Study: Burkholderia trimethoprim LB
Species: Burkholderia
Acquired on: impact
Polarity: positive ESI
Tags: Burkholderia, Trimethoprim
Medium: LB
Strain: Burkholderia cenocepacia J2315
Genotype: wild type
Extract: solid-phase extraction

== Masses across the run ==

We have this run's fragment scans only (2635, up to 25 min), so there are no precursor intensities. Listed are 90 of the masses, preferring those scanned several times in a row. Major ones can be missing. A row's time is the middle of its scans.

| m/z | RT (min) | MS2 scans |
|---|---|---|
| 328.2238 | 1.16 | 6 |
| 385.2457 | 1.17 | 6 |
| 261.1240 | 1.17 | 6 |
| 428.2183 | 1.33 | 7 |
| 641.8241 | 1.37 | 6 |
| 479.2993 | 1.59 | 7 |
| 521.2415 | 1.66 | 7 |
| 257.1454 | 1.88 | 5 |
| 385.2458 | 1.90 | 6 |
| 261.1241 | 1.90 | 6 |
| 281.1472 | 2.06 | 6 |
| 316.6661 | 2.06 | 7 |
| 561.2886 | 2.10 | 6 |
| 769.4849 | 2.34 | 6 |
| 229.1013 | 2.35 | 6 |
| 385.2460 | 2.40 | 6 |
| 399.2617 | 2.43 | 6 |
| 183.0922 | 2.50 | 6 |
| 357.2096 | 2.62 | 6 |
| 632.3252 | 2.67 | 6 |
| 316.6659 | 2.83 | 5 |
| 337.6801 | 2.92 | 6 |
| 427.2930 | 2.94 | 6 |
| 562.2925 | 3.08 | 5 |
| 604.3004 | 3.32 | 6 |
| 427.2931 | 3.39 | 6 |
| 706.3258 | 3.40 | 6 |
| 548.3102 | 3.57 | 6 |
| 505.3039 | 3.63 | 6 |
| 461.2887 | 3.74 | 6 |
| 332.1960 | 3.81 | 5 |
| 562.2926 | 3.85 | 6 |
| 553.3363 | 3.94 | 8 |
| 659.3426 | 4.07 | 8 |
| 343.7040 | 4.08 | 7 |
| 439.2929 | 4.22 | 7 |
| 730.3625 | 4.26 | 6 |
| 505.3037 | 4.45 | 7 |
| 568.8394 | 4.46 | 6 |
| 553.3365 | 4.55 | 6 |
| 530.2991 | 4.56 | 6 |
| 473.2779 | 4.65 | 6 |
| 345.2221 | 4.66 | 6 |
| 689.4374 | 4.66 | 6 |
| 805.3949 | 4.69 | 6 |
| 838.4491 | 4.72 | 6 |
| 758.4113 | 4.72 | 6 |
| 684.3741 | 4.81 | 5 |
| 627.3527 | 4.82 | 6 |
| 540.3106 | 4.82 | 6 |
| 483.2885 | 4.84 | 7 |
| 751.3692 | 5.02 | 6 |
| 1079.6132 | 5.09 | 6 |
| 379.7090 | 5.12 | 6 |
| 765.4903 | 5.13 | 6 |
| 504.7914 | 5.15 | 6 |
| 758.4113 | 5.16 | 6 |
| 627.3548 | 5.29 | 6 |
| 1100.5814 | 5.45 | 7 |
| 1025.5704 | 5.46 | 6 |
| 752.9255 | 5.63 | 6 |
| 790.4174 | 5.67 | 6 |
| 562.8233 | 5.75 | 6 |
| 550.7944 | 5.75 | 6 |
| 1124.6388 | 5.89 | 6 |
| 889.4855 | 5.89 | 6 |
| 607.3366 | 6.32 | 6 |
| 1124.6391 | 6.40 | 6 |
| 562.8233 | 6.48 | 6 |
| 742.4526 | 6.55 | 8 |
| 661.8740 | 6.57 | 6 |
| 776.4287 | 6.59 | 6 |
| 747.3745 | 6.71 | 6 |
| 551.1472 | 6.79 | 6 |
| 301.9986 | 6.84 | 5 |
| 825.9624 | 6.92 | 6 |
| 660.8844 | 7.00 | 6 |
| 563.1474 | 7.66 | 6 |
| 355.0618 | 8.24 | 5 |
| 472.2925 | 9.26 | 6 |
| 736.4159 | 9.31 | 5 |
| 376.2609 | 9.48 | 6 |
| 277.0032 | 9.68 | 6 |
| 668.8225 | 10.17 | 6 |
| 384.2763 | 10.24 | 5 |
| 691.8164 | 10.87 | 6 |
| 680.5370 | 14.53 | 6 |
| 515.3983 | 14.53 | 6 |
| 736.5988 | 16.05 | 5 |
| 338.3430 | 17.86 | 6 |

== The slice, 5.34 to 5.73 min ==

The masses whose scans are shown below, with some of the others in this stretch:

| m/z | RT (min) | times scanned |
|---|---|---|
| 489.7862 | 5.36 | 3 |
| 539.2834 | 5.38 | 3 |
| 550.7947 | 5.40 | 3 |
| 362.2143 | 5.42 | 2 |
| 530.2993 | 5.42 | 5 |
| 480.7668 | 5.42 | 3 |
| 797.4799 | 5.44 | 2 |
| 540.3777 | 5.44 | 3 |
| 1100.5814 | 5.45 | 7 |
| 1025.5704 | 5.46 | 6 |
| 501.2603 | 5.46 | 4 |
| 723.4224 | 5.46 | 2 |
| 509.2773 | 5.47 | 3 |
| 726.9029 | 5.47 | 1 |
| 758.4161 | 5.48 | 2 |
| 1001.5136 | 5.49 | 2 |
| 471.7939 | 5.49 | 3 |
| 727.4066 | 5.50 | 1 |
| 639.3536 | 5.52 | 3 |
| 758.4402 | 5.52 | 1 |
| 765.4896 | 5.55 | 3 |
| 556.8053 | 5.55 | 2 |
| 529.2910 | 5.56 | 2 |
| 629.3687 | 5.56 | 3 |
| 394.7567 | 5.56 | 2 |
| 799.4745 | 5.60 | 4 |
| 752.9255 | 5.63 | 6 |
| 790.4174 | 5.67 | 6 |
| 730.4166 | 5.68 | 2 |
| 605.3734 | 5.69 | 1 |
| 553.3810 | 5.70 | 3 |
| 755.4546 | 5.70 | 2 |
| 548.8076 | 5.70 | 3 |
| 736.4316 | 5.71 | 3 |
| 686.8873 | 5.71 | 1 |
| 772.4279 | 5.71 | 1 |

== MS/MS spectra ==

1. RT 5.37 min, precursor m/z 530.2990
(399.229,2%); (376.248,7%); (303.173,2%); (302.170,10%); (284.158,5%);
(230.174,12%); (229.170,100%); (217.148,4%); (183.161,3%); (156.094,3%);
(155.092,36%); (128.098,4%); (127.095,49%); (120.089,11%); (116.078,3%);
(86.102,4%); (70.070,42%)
Ion formula C27H40N5O6+; adduct and structure open. This scan alone may not settle the call.

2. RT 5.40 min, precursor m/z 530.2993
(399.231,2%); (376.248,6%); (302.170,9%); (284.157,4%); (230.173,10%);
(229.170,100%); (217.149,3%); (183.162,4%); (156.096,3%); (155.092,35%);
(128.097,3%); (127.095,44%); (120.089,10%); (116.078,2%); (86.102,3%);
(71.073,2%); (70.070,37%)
Ion formula C27H40N5O6+; adduct and structure open. This scan alone may not settle the call.

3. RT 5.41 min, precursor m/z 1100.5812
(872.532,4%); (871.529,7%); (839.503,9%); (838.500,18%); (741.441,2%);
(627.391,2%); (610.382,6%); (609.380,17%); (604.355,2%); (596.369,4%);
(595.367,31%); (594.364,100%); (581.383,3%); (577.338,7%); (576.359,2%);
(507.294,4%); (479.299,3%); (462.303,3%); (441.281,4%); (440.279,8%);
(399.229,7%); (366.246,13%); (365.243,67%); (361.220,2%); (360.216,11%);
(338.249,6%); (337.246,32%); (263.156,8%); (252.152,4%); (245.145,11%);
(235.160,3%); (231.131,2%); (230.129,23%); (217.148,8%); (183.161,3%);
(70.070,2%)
Ion formula C55H78N11O13+; adduct and structure open. This scan alone may not settle the call. Estimated probability 0.95.
Annotated peaks: 360.216 = C17H26N7O2+ | 365.243 = C16H29N8O2+ | 399.229 = C23H31N2O4+ | 440.279 = C23H34N7O2+

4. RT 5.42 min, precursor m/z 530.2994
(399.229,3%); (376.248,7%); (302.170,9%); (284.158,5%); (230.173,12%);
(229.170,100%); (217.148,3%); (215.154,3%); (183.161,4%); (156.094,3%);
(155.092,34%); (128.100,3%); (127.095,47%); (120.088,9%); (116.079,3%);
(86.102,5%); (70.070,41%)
Ion formula C27H40N5O6+; adduct and structure open. This scan alone may not settle the call.

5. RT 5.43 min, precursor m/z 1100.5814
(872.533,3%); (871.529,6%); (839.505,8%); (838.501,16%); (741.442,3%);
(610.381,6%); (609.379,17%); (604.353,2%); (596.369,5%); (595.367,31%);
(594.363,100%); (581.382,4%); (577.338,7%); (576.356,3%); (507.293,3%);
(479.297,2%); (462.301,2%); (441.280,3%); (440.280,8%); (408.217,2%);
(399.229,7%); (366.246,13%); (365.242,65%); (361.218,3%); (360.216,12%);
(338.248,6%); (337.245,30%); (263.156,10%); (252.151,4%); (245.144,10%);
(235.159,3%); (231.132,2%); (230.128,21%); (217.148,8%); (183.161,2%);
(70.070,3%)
Ion formula C55H78N11O13+; adduct and structure open. This scan alone may not settle the call. Estimated probability 0.96.
Annotated peaks: 230.128 = C11H14N6+• | 252.151 = C16H18N3+ | 263.156 = C18H19N2+ | 337.245 = C14H33N4O5+ | 360.216 = C17H26N7O2+ | 365.242 = C16H29N8O2+

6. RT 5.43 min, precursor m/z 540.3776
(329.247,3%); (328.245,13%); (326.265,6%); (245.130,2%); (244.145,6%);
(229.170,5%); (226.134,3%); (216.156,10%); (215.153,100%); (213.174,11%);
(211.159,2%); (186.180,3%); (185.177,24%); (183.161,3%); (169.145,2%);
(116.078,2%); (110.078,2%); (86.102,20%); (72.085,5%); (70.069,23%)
C27H50N5O6+; most likely C27H49N5O6 as [M+H]+. No structure assigned. This scan alone may not settle the call. Estimated probability 0.91.
Annotated peaks: 185.177 = C9H21N4+ | 244.145 = C14H18N3O+

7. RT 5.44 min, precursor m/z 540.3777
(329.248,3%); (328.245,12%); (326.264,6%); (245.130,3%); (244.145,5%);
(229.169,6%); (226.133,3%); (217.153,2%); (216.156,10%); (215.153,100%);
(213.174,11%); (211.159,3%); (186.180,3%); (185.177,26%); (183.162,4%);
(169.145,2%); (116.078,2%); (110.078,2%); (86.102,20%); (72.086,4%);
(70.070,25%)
C27H50N5O6+; most likely C27H49N5O6 as [M+H]+. No structure assigned. This scan alone may not settle the call. Estimated probability 0.90.
Annotated peaks: 185.177 = C9H21N4+ | 244.145 = C14H18N3O+

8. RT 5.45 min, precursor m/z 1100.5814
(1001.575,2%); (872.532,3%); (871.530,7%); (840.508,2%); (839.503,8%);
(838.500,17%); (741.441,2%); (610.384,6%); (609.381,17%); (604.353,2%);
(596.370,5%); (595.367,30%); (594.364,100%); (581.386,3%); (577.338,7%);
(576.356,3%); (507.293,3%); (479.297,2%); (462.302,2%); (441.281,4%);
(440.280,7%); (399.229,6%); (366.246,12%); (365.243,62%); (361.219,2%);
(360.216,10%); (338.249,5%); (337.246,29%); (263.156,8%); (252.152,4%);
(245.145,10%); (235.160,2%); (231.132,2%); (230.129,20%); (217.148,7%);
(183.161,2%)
Ion formula C55H78N11O13+; adduct and structure open. This scan alone may not settle the call. Estimated probability 0.96.
Annotated peaks: 230.129 = C13H16N3O+ | 360.216 = C17H26N7O2+ | 365.243 = C16H29N8O2+ | 399.229 = C23H31N2O4+ | 440.280 = C27H38NO4+

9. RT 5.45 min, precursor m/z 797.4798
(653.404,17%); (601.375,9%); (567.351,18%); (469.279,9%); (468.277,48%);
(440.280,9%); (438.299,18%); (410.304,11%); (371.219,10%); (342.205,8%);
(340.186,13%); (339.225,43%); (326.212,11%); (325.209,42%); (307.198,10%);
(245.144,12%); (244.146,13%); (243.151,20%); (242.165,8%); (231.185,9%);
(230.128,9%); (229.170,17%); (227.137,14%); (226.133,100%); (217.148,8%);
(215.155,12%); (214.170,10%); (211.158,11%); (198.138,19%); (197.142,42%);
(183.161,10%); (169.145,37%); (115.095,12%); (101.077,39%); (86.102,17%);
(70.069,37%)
Small ions: 169.145 C8H17N4+. No confident formula. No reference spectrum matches.

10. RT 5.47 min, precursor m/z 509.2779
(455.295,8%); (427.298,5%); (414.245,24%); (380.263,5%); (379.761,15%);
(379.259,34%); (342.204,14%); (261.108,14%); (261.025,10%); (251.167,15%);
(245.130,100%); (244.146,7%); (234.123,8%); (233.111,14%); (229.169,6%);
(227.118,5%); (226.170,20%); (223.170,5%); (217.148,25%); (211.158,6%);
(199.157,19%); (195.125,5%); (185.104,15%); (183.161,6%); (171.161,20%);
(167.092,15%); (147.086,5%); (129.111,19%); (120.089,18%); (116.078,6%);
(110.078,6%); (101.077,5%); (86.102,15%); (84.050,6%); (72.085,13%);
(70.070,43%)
Small ions: 171.161 C8H19N4+, 167.092 C6H15O5+. No confident formula. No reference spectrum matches.

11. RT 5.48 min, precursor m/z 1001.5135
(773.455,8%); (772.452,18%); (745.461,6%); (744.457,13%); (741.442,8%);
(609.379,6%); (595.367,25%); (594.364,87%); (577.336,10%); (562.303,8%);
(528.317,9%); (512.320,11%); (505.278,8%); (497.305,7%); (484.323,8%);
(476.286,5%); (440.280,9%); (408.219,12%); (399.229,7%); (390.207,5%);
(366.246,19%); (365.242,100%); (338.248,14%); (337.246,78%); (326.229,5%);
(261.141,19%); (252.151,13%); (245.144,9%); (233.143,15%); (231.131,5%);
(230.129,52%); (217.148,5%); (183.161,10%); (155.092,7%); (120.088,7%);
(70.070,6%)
C50H69N10O12+; most likely C50H68N10O12 as [M+H]+. No structure assigned. This scan alone may not settle the call. Estimated probability 0.83.
Annotated peaks: 183.161 = C9H19N4+ | 252.151 = C16H18N3+ | 337.246 = C14H33N4O5+ | 365.242 = C16H29N8O2+ | 399.229 = C23H31N2O4+ | 440.280 = C27H38NO4+
Structure candidates for C50H68N10O12 [M+H]+, most likely first: CCC(C)C(NC(=O)C1CCCN1C(=O)CNC(=O)C1CCCN1C(=O)C(Cc1ccccc1)NC(=O)C1CCCN1C(=O)C(N)Cc1ccc(O)cc1)C(=O)N1CCCC1C(=O)NC(CC(N)=O)C(=O)O: 0.31 | none of these: 0.69

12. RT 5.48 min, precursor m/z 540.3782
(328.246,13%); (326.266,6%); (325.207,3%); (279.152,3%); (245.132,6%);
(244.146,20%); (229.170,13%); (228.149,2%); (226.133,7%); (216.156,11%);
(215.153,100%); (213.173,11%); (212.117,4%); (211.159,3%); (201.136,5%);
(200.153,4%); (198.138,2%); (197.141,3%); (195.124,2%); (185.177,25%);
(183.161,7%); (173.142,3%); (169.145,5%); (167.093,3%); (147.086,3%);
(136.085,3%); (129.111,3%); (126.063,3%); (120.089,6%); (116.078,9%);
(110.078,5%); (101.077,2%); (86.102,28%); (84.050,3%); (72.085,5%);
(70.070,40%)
Best ion formula, uncertain: C27H50N5O6+. This scan alone may not settle the call. Estimated probability 0.59.
Annotated peaks: 169.145 = C8H17N4+ | 183.161 = C9H19N4+ | 185.177 = C9H21N4+ | 201.136 = C8H17N4O2+ | 244.146 = C14H18N3O+ | 245.132 = C19H17+

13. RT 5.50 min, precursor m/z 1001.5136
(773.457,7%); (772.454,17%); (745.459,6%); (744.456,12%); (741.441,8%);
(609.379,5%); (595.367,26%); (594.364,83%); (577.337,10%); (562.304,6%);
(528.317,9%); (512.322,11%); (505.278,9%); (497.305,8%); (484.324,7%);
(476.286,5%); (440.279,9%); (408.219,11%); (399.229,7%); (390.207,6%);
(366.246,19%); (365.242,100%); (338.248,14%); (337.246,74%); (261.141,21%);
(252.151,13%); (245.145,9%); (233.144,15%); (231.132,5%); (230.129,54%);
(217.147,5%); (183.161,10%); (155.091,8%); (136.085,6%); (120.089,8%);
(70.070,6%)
C50H69N10O12+; most likely C50H68N10O12 as [M+H]+. No structure assigned. This scan alone may not settle the call. Estimated probability 0.80.
Annotated peaks: 183.161 = C9H19N4+ | 230.129 = C13H16N3O+ | 252.151 = C16H18N3+ | 337.246 = C14H33N4O5+ | 365.242 = C16H29N8O2+ | 399.229 = C23H31N2O4+ | 440.279 = C23H34N7O2+
Structure candidates for C50H68N10O12 [M+H]+, most likely first: CCC(C)C(NC(=O)C1CCCN1C(=O)CNC(=O)C1CCCN1C(=O)C(Cc1ccccc1)NC(=O)C1CCCN1C(=O)C(N)Cc1ccc(O)cc1)C(=O)N1CCCC1C(=O)NC(CC(N)=O)C(=O)O: 0.31 | none of these: 0.69

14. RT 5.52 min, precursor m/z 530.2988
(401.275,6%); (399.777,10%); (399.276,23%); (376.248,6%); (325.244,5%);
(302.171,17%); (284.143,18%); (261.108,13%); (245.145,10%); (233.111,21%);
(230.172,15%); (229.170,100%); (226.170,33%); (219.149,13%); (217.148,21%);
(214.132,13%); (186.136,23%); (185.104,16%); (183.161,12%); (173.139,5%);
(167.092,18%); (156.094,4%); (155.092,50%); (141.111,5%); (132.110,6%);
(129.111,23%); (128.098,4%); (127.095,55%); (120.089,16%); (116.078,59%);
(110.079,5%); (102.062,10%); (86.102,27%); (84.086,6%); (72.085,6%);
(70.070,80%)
Ion formula C27H40N5O6+; adduct and structure open. This scan alone may not settle the call.

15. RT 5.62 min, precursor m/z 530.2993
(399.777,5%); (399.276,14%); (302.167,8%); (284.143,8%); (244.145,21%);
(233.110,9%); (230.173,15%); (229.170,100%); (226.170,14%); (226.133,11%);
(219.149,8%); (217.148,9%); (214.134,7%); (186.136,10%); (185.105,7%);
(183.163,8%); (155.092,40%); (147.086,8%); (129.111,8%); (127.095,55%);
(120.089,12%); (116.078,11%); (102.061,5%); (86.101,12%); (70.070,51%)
Ion formula C27H40N5O6+; adduct and structure open. This scan alone may not settle the call.

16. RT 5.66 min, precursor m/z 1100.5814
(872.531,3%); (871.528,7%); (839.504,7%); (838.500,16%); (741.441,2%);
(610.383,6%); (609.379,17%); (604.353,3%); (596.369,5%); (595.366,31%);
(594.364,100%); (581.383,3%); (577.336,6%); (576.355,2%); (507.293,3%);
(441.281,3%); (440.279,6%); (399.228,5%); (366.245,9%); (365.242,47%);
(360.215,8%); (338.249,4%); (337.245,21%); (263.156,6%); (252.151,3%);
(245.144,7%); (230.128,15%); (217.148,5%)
Ion formula C55H78N11O13+; adduct and structure open. This scan alone may not settle the call.

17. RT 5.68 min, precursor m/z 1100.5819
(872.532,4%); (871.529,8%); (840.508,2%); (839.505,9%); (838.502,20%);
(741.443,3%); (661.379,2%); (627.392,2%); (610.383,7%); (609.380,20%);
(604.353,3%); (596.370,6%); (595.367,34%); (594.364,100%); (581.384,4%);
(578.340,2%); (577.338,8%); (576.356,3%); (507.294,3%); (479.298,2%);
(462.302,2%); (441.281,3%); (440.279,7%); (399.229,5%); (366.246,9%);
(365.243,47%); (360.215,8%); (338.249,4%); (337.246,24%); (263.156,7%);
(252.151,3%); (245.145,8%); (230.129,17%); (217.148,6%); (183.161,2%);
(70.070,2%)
Ion formula C55H78N11O13+; adduct and structure open. This scan alone may not settle the call.

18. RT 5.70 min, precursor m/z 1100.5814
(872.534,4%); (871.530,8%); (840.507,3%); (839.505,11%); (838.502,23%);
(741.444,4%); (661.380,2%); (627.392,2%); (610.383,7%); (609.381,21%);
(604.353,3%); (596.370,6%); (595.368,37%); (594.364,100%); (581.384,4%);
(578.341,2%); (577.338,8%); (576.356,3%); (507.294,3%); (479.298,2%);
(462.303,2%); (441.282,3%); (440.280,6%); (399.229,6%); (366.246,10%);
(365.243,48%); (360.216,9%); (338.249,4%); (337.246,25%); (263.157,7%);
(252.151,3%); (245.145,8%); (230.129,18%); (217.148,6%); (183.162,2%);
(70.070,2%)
Ion formula C55H78N11O13+; adduct and structure open. This scan alone may not settle the call.

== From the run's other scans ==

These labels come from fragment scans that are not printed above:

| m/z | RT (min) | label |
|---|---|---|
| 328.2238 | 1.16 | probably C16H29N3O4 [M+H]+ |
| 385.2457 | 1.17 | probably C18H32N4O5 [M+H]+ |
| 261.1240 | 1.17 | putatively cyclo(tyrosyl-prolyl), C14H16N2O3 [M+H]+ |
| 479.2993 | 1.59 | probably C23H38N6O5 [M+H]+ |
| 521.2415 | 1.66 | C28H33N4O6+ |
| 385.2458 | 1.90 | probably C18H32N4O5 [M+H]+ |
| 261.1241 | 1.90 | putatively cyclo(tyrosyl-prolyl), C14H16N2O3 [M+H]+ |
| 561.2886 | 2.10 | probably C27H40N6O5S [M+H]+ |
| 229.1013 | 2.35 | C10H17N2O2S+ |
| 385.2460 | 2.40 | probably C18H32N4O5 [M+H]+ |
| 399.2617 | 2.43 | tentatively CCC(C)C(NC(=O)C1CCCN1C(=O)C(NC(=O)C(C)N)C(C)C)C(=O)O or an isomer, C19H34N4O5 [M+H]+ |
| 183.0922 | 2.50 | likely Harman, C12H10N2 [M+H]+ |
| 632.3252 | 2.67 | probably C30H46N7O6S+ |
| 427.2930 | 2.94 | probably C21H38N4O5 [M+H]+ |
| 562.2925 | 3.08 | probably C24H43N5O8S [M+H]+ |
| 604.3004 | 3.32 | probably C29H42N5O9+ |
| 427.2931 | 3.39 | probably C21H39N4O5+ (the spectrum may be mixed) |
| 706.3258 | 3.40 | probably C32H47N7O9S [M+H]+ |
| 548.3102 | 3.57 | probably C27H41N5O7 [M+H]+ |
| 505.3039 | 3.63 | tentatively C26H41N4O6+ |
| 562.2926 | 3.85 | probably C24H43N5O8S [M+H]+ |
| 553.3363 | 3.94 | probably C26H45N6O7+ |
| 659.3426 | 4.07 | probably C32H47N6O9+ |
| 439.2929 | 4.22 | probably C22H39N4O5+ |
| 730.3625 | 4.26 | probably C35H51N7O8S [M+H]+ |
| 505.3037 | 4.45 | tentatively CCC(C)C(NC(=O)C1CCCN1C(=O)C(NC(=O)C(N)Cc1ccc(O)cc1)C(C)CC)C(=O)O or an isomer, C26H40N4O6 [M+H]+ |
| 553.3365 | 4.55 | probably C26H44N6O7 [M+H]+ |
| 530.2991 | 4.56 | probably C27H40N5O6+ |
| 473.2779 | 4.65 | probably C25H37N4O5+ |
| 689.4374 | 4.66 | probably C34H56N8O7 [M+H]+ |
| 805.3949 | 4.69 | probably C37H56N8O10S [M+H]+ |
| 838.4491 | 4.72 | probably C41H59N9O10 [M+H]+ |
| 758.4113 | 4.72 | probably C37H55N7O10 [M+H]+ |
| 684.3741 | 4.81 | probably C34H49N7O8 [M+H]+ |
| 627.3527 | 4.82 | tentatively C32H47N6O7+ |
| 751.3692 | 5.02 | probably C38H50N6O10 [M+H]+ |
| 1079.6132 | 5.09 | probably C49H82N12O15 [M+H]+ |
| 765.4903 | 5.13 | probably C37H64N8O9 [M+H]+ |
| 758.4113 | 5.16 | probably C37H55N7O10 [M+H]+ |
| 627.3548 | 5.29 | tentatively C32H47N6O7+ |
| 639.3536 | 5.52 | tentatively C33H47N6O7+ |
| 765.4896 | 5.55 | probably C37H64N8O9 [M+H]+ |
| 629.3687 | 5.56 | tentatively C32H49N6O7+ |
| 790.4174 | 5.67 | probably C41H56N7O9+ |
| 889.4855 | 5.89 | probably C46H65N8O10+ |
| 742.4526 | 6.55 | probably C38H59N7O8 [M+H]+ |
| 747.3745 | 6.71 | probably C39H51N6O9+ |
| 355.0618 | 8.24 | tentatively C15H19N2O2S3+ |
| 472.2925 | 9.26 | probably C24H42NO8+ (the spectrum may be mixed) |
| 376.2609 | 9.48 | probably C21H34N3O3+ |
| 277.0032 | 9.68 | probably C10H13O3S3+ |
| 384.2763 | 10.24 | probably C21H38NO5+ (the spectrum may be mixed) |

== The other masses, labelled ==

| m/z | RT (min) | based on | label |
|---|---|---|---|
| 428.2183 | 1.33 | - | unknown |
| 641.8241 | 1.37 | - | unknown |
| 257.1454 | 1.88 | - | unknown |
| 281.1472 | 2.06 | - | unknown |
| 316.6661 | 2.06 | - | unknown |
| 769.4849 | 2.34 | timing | probably [2M+H]+ of the molecule that gives 385.2460 (C18H32N4O5) |
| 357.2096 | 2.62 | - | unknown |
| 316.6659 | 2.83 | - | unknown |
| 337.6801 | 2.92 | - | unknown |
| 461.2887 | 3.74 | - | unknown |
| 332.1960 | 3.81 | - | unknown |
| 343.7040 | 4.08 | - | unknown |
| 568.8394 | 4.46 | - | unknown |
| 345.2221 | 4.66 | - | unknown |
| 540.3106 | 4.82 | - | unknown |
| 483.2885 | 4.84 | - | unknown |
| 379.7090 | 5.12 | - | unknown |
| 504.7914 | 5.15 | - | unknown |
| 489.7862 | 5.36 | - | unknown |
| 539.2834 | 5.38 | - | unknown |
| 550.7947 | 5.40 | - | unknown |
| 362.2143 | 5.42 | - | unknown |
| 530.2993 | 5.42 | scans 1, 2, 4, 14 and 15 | probably C27H40N5O6+ |
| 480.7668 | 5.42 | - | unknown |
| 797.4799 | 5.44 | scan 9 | unknown |
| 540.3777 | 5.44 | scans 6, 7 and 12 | probably C27H49N5O6 [M+H]+ |
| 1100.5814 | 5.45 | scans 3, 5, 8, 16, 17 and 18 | probably C55H78N11O13+ |
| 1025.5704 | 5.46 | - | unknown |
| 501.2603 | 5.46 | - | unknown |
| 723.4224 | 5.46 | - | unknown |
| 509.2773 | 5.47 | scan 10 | unknown |
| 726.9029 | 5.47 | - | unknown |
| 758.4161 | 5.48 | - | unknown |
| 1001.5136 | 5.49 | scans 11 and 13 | probably C50H68N10O12 [M+H]+ |
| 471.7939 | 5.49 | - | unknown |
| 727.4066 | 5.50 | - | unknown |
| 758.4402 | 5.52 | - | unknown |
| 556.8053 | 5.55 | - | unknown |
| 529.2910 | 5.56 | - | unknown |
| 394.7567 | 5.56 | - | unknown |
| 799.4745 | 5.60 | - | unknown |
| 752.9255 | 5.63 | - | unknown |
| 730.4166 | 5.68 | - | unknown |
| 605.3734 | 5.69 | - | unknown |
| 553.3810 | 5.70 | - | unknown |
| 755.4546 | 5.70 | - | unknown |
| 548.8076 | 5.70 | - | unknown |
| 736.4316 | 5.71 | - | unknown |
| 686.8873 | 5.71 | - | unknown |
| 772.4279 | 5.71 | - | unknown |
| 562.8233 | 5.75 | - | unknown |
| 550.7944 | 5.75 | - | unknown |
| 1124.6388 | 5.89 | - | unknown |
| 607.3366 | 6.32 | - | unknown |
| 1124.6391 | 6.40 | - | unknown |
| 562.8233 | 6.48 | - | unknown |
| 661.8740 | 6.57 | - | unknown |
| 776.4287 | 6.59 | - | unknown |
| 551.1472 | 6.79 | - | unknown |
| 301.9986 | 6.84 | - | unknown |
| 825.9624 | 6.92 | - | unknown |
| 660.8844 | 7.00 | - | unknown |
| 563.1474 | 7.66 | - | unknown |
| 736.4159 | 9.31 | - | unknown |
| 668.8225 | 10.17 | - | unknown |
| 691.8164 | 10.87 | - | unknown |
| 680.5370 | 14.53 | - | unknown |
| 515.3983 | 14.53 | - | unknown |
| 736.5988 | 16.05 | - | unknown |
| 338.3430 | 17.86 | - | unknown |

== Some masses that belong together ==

- At 2.40 min, 2 masses probably come from one molecule, C18H32N4O5: 385.2460 [M+H]+ and 769.4849 [2M+H]+.